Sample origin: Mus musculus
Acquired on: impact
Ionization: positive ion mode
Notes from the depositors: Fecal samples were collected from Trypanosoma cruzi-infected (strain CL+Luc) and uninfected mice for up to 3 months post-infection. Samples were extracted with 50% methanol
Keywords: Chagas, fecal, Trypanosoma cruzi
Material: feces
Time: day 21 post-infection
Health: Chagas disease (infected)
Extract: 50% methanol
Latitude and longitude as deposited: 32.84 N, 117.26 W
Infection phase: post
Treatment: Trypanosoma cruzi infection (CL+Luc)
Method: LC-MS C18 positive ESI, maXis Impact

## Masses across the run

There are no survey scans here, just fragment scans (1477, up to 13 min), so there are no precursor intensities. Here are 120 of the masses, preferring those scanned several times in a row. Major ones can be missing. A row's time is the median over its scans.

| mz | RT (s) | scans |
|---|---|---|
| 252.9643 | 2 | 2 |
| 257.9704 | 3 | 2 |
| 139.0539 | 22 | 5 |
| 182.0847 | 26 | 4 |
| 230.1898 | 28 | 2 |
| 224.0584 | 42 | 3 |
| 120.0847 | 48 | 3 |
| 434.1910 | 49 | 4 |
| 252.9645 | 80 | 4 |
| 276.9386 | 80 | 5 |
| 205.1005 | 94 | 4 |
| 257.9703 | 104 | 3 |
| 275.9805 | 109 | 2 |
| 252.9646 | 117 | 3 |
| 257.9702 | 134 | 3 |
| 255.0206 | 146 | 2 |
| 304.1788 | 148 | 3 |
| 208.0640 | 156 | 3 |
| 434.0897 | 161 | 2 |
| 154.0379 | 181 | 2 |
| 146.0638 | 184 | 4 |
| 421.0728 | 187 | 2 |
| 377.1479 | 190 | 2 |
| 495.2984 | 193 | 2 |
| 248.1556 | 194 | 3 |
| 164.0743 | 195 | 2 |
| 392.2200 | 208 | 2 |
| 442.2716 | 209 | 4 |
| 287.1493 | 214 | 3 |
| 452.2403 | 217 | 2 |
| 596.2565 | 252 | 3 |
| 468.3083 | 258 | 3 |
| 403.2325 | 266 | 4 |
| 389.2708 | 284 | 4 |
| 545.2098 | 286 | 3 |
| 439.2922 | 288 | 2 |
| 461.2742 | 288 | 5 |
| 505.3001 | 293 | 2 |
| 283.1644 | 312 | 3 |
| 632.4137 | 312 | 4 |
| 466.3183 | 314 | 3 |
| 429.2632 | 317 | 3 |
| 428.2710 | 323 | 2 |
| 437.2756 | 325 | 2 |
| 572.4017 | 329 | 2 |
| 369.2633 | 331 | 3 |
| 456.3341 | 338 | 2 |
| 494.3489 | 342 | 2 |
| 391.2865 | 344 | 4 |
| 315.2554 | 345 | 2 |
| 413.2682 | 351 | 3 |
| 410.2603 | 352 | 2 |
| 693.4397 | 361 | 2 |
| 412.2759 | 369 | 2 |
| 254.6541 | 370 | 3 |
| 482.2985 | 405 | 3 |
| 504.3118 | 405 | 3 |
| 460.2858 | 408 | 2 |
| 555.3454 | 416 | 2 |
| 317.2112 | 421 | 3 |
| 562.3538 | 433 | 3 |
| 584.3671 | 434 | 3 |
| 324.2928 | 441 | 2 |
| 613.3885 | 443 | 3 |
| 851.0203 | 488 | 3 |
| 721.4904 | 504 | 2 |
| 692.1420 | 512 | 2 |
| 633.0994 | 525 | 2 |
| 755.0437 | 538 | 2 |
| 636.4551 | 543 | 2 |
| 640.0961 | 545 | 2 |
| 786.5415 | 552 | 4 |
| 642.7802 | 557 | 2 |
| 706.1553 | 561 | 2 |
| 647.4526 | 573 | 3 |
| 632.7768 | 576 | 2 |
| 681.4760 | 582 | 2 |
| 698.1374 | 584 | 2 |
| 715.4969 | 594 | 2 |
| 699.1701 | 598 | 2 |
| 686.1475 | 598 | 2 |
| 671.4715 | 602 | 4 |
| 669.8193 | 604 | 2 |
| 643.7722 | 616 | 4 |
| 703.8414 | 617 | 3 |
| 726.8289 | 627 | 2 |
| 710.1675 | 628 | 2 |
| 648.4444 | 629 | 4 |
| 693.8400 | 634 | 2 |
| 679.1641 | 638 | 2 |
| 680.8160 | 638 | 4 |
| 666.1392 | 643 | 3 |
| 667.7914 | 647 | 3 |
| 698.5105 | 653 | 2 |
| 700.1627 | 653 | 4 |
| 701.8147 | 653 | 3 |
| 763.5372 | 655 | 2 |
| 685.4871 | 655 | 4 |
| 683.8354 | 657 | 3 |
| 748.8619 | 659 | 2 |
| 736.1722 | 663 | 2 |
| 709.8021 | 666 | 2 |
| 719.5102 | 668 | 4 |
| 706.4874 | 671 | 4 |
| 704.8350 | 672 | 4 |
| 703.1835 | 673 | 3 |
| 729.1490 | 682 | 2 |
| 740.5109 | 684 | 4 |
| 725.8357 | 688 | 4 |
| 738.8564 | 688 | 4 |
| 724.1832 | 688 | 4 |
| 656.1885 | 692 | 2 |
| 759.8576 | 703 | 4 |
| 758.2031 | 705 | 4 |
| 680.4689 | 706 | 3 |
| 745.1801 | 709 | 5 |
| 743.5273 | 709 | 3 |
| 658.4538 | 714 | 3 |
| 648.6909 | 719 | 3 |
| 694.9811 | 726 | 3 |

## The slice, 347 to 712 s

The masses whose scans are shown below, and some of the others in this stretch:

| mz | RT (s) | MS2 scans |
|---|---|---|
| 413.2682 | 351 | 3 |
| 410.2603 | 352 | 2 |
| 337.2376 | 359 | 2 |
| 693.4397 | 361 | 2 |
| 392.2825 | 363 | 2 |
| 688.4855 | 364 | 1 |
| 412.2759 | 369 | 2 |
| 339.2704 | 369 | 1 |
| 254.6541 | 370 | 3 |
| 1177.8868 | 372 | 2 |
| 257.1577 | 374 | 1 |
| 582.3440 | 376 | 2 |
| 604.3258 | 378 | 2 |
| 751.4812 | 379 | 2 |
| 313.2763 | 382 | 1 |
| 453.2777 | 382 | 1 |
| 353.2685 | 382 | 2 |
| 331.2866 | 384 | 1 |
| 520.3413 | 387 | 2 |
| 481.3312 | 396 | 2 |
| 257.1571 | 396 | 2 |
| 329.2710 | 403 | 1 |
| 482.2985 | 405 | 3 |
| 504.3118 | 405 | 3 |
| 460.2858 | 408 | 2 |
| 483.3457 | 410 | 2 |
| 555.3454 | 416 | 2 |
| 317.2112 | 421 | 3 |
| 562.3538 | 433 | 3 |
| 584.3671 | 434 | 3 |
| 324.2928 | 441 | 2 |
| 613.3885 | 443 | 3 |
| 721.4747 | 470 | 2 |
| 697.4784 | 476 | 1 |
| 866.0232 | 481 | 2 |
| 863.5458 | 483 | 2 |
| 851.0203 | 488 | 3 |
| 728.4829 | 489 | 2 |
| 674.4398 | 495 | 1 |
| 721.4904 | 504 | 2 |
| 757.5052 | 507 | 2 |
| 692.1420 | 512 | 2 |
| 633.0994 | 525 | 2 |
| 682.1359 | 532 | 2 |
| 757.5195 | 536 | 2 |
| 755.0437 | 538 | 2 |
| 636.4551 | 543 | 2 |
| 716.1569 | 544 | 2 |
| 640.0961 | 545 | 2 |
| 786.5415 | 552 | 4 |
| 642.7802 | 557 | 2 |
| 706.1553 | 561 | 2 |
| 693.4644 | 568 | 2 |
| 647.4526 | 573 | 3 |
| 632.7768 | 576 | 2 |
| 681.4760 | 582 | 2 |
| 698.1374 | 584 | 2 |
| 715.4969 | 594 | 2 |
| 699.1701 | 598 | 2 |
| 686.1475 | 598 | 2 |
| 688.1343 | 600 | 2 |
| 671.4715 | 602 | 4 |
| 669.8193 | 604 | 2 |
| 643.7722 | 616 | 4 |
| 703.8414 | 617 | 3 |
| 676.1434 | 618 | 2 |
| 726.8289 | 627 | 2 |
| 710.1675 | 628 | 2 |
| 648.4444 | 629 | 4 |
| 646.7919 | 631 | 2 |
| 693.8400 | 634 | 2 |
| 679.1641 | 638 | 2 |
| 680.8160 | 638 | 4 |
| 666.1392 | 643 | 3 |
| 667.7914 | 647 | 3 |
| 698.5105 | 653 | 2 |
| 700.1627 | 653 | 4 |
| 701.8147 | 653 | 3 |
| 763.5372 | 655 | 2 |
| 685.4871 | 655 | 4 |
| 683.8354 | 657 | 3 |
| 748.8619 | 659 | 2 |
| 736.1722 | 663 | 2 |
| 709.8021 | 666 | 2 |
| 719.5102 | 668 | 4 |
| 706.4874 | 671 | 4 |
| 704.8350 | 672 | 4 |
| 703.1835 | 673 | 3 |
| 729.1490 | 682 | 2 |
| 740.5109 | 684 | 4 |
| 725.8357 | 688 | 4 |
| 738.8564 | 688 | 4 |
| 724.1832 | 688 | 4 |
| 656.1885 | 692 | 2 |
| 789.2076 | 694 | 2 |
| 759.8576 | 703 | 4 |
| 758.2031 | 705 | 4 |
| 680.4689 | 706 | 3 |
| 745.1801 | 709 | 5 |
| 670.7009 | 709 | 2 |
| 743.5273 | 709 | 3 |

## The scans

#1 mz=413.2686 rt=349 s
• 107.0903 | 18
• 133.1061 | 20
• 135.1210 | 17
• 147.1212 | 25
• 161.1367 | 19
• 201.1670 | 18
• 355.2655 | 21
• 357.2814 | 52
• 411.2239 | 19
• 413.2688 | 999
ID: Likely formula C24H38O4 ([M+Na]+, ion C24H38NaO4+).

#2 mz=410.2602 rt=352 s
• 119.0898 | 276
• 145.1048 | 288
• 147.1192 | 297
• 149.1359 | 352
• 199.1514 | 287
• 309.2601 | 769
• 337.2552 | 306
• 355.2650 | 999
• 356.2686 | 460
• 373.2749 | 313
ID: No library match. Formula: undetermined.

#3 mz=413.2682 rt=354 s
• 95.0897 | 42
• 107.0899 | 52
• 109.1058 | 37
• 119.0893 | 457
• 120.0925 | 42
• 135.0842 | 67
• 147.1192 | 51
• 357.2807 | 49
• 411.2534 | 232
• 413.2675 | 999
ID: Likely formula C24H38O4 ([M+Na]+, ion C24H38NaO4+).

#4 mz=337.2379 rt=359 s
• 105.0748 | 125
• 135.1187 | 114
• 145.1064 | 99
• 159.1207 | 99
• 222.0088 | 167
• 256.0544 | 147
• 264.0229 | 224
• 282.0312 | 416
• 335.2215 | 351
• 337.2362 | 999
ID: Ion formula probably C18H34NaO4+. This ion alone may not settle the call.

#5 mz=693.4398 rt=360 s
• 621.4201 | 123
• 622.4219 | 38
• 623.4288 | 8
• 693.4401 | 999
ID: Likely CCCCCCCCCCOCCOCCOCCOCCOCCOCCOCCOCCOCCOCCOCCC(=O)O or a close isomer (C33H66O13, [M+Na]+).
Annotated peaks: 693.4401: precursor; 621.4201: C30H62NaO11+

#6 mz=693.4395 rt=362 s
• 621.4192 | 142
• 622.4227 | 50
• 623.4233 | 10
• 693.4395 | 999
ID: Ion formula probably C33H66NaO13+. This ion alone may not settle the call.
Annotated peaks: 693.4395: precursor; 621.4192: C30H62NaO11+

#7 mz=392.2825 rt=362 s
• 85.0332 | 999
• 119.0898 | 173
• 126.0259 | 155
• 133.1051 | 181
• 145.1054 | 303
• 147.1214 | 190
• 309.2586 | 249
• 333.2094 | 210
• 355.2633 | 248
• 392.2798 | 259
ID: Ion formula probably C23H38NO4+. A better scan would help confirm this. Some main peaks are unassigned, so the spectrum may be mixed.

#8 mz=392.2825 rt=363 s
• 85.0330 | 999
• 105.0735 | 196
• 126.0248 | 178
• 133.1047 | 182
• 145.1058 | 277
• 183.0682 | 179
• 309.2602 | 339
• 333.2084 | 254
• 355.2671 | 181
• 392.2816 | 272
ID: Ion formula probably C23H38NO4+. A better scan would help confirm this. Some main peaks are unassigned, so the spectrum may be mixed.

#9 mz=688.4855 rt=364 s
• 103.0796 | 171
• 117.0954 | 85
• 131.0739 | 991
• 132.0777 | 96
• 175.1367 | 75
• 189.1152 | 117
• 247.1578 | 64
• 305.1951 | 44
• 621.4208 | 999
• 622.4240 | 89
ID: Appears at about the same time as scan 5, and together they fit one molecule, C33H66O13, as [M+Na]+ there and [M+NH4]+ here. That would make the ion C33H70NO13+.

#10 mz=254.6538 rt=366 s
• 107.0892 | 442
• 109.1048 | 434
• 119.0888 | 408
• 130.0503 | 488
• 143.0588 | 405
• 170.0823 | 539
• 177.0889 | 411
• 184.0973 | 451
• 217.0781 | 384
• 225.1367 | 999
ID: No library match. Formula: undetermined.

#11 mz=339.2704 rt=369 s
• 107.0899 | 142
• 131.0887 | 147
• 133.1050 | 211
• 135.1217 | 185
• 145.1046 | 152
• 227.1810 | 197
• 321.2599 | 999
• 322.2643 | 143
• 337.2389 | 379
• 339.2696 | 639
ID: Ion formula C24H35O+; adduct and structure open. Some main peaks are unassigned, so the spectrum may be mixed.

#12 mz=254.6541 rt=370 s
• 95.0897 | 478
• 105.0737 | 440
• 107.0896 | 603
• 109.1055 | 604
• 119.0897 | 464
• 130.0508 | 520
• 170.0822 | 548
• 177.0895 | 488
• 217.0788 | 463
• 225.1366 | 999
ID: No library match. Formula: undetermined.

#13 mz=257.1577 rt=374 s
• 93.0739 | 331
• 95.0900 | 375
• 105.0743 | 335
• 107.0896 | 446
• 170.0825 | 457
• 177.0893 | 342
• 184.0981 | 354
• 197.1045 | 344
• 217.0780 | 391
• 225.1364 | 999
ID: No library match. Formula: undetermined.

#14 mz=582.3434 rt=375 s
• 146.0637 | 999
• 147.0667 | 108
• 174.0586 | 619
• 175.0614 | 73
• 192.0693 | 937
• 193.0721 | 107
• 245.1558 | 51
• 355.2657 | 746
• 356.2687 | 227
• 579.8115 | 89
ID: Ion formula C34H48NO7+; adduct and structure open. A better scan would help confirm this. Some main peaks are unassigned, so the spectrum may be mixed.

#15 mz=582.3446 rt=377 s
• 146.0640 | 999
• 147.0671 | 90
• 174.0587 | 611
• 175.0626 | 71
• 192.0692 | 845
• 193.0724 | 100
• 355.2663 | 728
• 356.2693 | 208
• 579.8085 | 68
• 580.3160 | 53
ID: Ion formula C34H48NO7+; adduct and structure open. A better scan would help confirm this. Some main peaks are unassigned, so the spectrum may be mixed.

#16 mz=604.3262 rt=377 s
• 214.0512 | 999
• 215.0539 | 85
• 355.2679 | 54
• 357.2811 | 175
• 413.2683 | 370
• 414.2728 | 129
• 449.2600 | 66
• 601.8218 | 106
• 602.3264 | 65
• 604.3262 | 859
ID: Ion formula probably C34H47NNaO7+.
Annotated peaks: 604.3262: precursor; 413.2683: C24H38NaO4+; 357.2811: C24H37O2+; 214.0512: C12H8NO3+
Chance of each structure for C34H47NO7 [M+Na]+: 23% CC(CCC(=O)O)C1CCC2C3C(O)CC4CC(OC(=O)CC5C(=O)Nc6ccccc65)CCC4(C)C3CC(O)C12C (in silico); 77% other

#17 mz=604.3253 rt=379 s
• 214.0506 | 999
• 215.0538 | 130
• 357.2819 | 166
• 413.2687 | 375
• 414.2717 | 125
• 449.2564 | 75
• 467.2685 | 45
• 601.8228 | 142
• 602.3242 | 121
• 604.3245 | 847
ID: Ion formula probably C34H47NNaO7+.
Annotated peaks: 604.3245: precursor; 449.2564: C25H37O7+; 357.2819: C24H37O2+; 214.0506: C12H8NO3+
Chance of each structure for C34H47NO7 [M+Na]+: 23% CC(CCC(=O)O)C1CCC2C3C(O)CC4CC(OC(=O)CC5C(=O)Nc6ccccc65)CCC4(C)C3CC(O)C12C (in silico); 77% other

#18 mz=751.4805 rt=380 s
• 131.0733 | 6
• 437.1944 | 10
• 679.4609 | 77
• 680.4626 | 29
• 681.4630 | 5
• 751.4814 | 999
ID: Ion formula probably C36H72NaO14+. This ion alone may not settle the call.
Annotated peaks: 751.4814: precursor; 679.4609: C33H68NaO12+

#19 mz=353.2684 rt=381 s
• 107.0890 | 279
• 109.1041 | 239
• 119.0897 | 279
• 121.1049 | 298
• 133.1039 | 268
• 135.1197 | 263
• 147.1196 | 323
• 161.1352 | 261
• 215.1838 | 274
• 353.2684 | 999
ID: Ion formula probably C21H37O4+. A better scan would help confirm this. Some main peaks are unassigned, so the spectrum may be mixed.

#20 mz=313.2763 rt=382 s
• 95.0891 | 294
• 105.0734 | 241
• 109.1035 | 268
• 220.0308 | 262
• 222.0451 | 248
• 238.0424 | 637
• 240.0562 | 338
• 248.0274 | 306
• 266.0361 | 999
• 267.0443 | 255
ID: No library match. Formula: undetermined.

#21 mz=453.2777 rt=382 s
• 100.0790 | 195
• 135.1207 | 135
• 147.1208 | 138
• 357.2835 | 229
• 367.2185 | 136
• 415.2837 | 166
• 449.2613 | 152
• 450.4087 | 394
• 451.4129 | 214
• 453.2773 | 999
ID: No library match. Formula: undetermined.

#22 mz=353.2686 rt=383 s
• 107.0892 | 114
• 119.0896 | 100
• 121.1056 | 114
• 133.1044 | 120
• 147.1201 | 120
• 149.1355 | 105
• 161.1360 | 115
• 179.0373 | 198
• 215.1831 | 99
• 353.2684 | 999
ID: Ion formula probably C21H37O4+. A better scan would help confirm this.

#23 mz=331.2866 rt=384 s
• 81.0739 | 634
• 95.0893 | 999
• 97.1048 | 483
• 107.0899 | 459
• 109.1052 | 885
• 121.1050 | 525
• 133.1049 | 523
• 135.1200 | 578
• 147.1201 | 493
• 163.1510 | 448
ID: Ion formula C19H39O4+; adduct and structure open. Some main peaks are unassigned, so the spectrum may be mixed.

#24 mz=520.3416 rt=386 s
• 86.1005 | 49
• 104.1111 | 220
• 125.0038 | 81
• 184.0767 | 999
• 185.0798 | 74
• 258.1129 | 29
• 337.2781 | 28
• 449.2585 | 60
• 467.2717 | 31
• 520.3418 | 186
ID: A weak lead: LPC 18:2, C26H50NO7P, [M+H]+.
Annotated peaks: 520.3418: precursor; 184.0767: C12H10NO+

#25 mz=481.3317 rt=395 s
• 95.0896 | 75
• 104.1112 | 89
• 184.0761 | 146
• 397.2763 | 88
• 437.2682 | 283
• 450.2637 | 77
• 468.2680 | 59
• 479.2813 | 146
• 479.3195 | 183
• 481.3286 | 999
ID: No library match. Formula: undetermined.

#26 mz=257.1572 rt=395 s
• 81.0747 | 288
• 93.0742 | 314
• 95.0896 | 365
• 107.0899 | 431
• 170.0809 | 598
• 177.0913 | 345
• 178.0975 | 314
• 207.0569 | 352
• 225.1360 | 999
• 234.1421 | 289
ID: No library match. Formula: undetermined.

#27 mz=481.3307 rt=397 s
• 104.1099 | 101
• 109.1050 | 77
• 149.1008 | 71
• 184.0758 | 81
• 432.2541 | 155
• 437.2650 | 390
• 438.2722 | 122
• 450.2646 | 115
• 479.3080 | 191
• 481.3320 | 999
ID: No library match. Formula: undetermined.

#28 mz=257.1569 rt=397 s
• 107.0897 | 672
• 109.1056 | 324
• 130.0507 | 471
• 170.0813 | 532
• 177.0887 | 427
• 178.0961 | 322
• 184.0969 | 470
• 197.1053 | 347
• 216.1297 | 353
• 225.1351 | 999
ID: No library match. Formula: undetermined.

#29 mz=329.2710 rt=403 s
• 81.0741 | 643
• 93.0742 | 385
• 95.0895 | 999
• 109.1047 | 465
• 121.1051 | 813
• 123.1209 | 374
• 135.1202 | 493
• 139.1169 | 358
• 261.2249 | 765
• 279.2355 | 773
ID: Likely formula C19H36O4 ([M+H]+, ion C19H37O4+). Some main peaks are unassigned, so the spectrum may be mixed.

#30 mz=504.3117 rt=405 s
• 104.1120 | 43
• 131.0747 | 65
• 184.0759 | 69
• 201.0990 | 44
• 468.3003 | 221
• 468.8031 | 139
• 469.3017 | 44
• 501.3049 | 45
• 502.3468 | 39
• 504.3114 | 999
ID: Ion formula probably C25H47NO7P+. May be an in-source fragment.

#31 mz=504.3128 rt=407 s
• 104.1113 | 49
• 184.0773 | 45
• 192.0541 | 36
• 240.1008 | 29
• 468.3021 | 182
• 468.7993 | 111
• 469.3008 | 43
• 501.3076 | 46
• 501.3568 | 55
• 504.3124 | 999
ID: Ion formula probably C25H47NO7P+. May be an in-source fragment.

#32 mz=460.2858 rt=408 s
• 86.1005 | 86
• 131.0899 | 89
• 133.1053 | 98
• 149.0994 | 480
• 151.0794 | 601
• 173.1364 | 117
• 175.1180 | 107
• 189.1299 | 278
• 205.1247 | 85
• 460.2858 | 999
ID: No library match. Formula: undetermined.

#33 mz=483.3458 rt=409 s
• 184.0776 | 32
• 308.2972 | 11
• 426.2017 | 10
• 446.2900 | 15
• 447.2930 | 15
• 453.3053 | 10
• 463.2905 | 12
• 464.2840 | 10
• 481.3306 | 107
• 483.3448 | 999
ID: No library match. Ranked ion formulas (unconfirmed): C26H47N2O6+ 0.20.

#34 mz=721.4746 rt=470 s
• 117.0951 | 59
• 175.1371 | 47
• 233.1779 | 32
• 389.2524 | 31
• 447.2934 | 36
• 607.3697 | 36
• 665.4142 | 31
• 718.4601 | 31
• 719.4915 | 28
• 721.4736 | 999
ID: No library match. Formula: undetermined. Losses from the precursor: C4H8 to 665.4142.

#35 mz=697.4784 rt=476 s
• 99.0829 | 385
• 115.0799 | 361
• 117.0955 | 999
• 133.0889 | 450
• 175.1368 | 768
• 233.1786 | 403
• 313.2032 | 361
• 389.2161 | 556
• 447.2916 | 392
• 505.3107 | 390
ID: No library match. Formula: undetermined.

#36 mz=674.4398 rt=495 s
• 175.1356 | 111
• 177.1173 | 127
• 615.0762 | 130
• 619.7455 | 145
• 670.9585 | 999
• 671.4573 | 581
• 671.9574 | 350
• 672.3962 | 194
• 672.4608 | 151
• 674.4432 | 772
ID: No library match. Formula: undetermined.

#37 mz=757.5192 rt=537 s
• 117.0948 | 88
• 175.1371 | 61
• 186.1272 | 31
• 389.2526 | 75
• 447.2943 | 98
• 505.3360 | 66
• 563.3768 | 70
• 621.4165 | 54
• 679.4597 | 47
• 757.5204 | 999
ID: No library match. Formula: undetermined.

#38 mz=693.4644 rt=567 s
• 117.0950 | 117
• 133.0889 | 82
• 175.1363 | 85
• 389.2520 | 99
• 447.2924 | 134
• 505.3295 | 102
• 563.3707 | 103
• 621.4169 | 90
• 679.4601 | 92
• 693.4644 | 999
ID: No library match. Formula: undetermined.

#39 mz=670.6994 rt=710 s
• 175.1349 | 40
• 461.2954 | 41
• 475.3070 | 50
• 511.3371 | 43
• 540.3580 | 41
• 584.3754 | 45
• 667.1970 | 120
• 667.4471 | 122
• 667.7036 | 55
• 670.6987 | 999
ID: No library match. Formula: undetermined.

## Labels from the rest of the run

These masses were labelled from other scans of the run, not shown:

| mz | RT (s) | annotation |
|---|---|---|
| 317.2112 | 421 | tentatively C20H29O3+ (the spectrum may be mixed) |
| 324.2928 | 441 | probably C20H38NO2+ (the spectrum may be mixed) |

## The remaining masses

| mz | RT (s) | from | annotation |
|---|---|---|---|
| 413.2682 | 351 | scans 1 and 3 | probably C24H38O4 [M+Na]+ |
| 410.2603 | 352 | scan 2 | unknown |
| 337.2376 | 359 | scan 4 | tentatively C18H34NaO4+ |
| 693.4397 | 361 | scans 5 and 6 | likely CCCCCCCCCCOCCOCCOCCOCCOCCOCCOCCOCCOCCOCCOCCC(=O)O or an isomer, C33H66O13 [M+Na]+, usually a lab contaminant |
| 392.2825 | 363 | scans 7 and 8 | tentatively C23H38NO4+ (the spectrum may be mixed) |
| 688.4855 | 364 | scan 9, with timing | probably [M+NH4]+ of the molecule that gives 693.4397 (C33H66O13), usually a lab contaminant |
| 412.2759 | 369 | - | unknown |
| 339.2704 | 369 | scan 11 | probably C24H35O+ (the spectrum may be mixed) |
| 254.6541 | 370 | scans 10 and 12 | unknown |
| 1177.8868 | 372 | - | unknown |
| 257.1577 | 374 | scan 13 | unknown |
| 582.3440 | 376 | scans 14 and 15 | probably C34H48NO7+ (the spectrum may be mixed) |
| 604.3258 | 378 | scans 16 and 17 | tentatively C34H47NNaO7+ |
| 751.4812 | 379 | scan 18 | tentatively C36H72NaO14+ |
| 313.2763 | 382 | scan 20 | unknown |
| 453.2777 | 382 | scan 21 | unknown |
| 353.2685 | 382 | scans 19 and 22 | tentatively C21H37O4+ (the spectrum may be mixed) |
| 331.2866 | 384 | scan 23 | probably C19H39O4+ (the spectrum may be mixed) |
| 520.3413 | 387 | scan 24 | tentatively LPC 18:2, C26H50NO7P [M+H]+ |
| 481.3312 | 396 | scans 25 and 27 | unknown |
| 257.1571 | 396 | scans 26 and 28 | unknown |
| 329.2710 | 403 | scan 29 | probably C19H36O4 [M+H]+ (the spectrum may be mixed) |
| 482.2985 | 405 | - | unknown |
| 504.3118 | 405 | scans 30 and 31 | tentatively C25H47NO7P+ |
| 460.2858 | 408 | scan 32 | unknown |
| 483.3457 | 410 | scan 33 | unknown |
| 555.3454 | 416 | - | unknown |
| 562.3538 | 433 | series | likely a PEG-type polymer or detergent, one of a series with steps of C2H4O |
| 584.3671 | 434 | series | likely a PEG-type polymer or detergent, one of a series with steps of C2H4O |
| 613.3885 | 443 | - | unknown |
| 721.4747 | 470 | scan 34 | unknown |
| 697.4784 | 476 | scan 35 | unknown |
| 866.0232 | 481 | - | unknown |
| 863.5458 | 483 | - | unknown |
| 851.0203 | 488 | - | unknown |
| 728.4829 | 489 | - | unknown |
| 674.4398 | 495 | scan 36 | unknown |
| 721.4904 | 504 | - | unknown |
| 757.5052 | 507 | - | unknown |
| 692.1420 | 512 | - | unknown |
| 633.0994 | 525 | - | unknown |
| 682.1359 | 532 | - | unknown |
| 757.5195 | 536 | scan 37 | unknown |
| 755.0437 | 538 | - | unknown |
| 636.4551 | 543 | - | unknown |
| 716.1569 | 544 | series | likely a PEG-type polymer or detergent, one of a series with steps of C2H4O |
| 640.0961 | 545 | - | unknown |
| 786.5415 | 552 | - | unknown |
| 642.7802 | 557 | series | likely a PEG-type polymer or detergent, one of a series with steps of C2H4O |
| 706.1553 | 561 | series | likely a PEG-type polymer or detergent, one of a series with steps of C2H4O |
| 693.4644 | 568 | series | likely a PEG-type polymer or detergent, one of a series with steps of C2H4O |
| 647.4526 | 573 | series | likely a PEG-type polymer or detergent, one of a series with steps of C2H4O |
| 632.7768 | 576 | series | likely a PEG-type polymer or detergent, one of a series with steps of C2H4O |
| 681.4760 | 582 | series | likely a PEG-type polymer or detergent, one of a series with steps of C2H4O |
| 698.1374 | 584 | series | likely a PEG-type polymer or detergent, one of a series with steps of C2H4O |
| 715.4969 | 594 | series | likely a PEG-type polymer or detergent, one of a series with steps of C2H4O |
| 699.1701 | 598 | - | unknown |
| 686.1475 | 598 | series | likely a PEG-type polymer or detergent, one of a series with steps of C2H4O |
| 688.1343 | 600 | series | likely a PEG-type polymer or detergent, one of a series with steps of C2H4O |
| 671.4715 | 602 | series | likely a PEG-type polymer or detergent, one of a series with steps of C2H4O |
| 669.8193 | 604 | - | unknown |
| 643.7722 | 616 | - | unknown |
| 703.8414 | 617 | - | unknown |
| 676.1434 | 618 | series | likely a PEG-type polymer or detergent, one of a series with steps of C2H4O |
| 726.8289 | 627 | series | likely a PEG-type polymer or detergent, one of a series with steps of C2H4O |
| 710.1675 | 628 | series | likely a PEG-type polymer or detergent, one of a series with steps of C2H4O |
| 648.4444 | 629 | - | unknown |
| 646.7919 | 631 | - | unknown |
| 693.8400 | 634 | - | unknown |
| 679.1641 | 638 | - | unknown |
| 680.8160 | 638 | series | likely a PEG-type polymer or detergent, one of a series with steps of C2H4O |
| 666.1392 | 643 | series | likely a PEG-type polymer or detergent, one of a series with steps of C2H4O |
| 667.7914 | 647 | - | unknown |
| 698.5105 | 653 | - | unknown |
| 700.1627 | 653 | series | likely a PEG-type polymer or detergent, one of a series with steps of C2H4O |
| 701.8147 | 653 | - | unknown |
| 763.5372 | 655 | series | likely a PEG-type polymer or detergent, one of a series with steps of C2H4O |
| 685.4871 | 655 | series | likely a PEG-type polymer or detergent, one of a series with steps of C2H4O |
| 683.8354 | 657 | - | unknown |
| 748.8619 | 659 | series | likely a PEG-type polymer or detergent, one of a series with steps of C2H4O |
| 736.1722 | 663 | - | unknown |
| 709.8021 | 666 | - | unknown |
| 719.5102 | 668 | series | likely a PEG-type polymer or detergent, one of a series with steps of C2H4O |
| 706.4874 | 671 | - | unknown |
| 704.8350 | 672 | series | likely a PEG-type polymer or detergent, one of a series with steps of C2H4O |
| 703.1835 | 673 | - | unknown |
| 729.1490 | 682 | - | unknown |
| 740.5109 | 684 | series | likely a PEG-type polymer or detergent, one of a series with steps of C2H4O |
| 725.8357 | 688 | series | likely a PEG-type polymer or detergent, one of a series with steps of C2H4O |
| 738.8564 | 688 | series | likely a PEG-type polymer or detergent, one of a series with steps of C2H4O |
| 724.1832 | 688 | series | likely a PEG-type polymer or detergent, one of a series with steps of C2H4O |
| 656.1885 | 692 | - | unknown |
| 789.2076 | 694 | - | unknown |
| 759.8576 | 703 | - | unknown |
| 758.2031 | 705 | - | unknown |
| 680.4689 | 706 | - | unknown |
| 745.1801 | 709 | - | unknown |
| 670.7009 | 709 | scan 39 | unknown |
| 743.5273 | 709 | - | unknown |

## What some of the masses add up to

- At 361 s, 2 masses probably come from one molecule, likely CCCCCCCCCCOCCOCCOCCOCCOCCOCCOCCOCCOCCOCCOCCC(=O)O or an isomer (C33H66O13), usually a lab contaminant: 693.4397 [M+Na]+ and 688.4855 [M+NH4]+.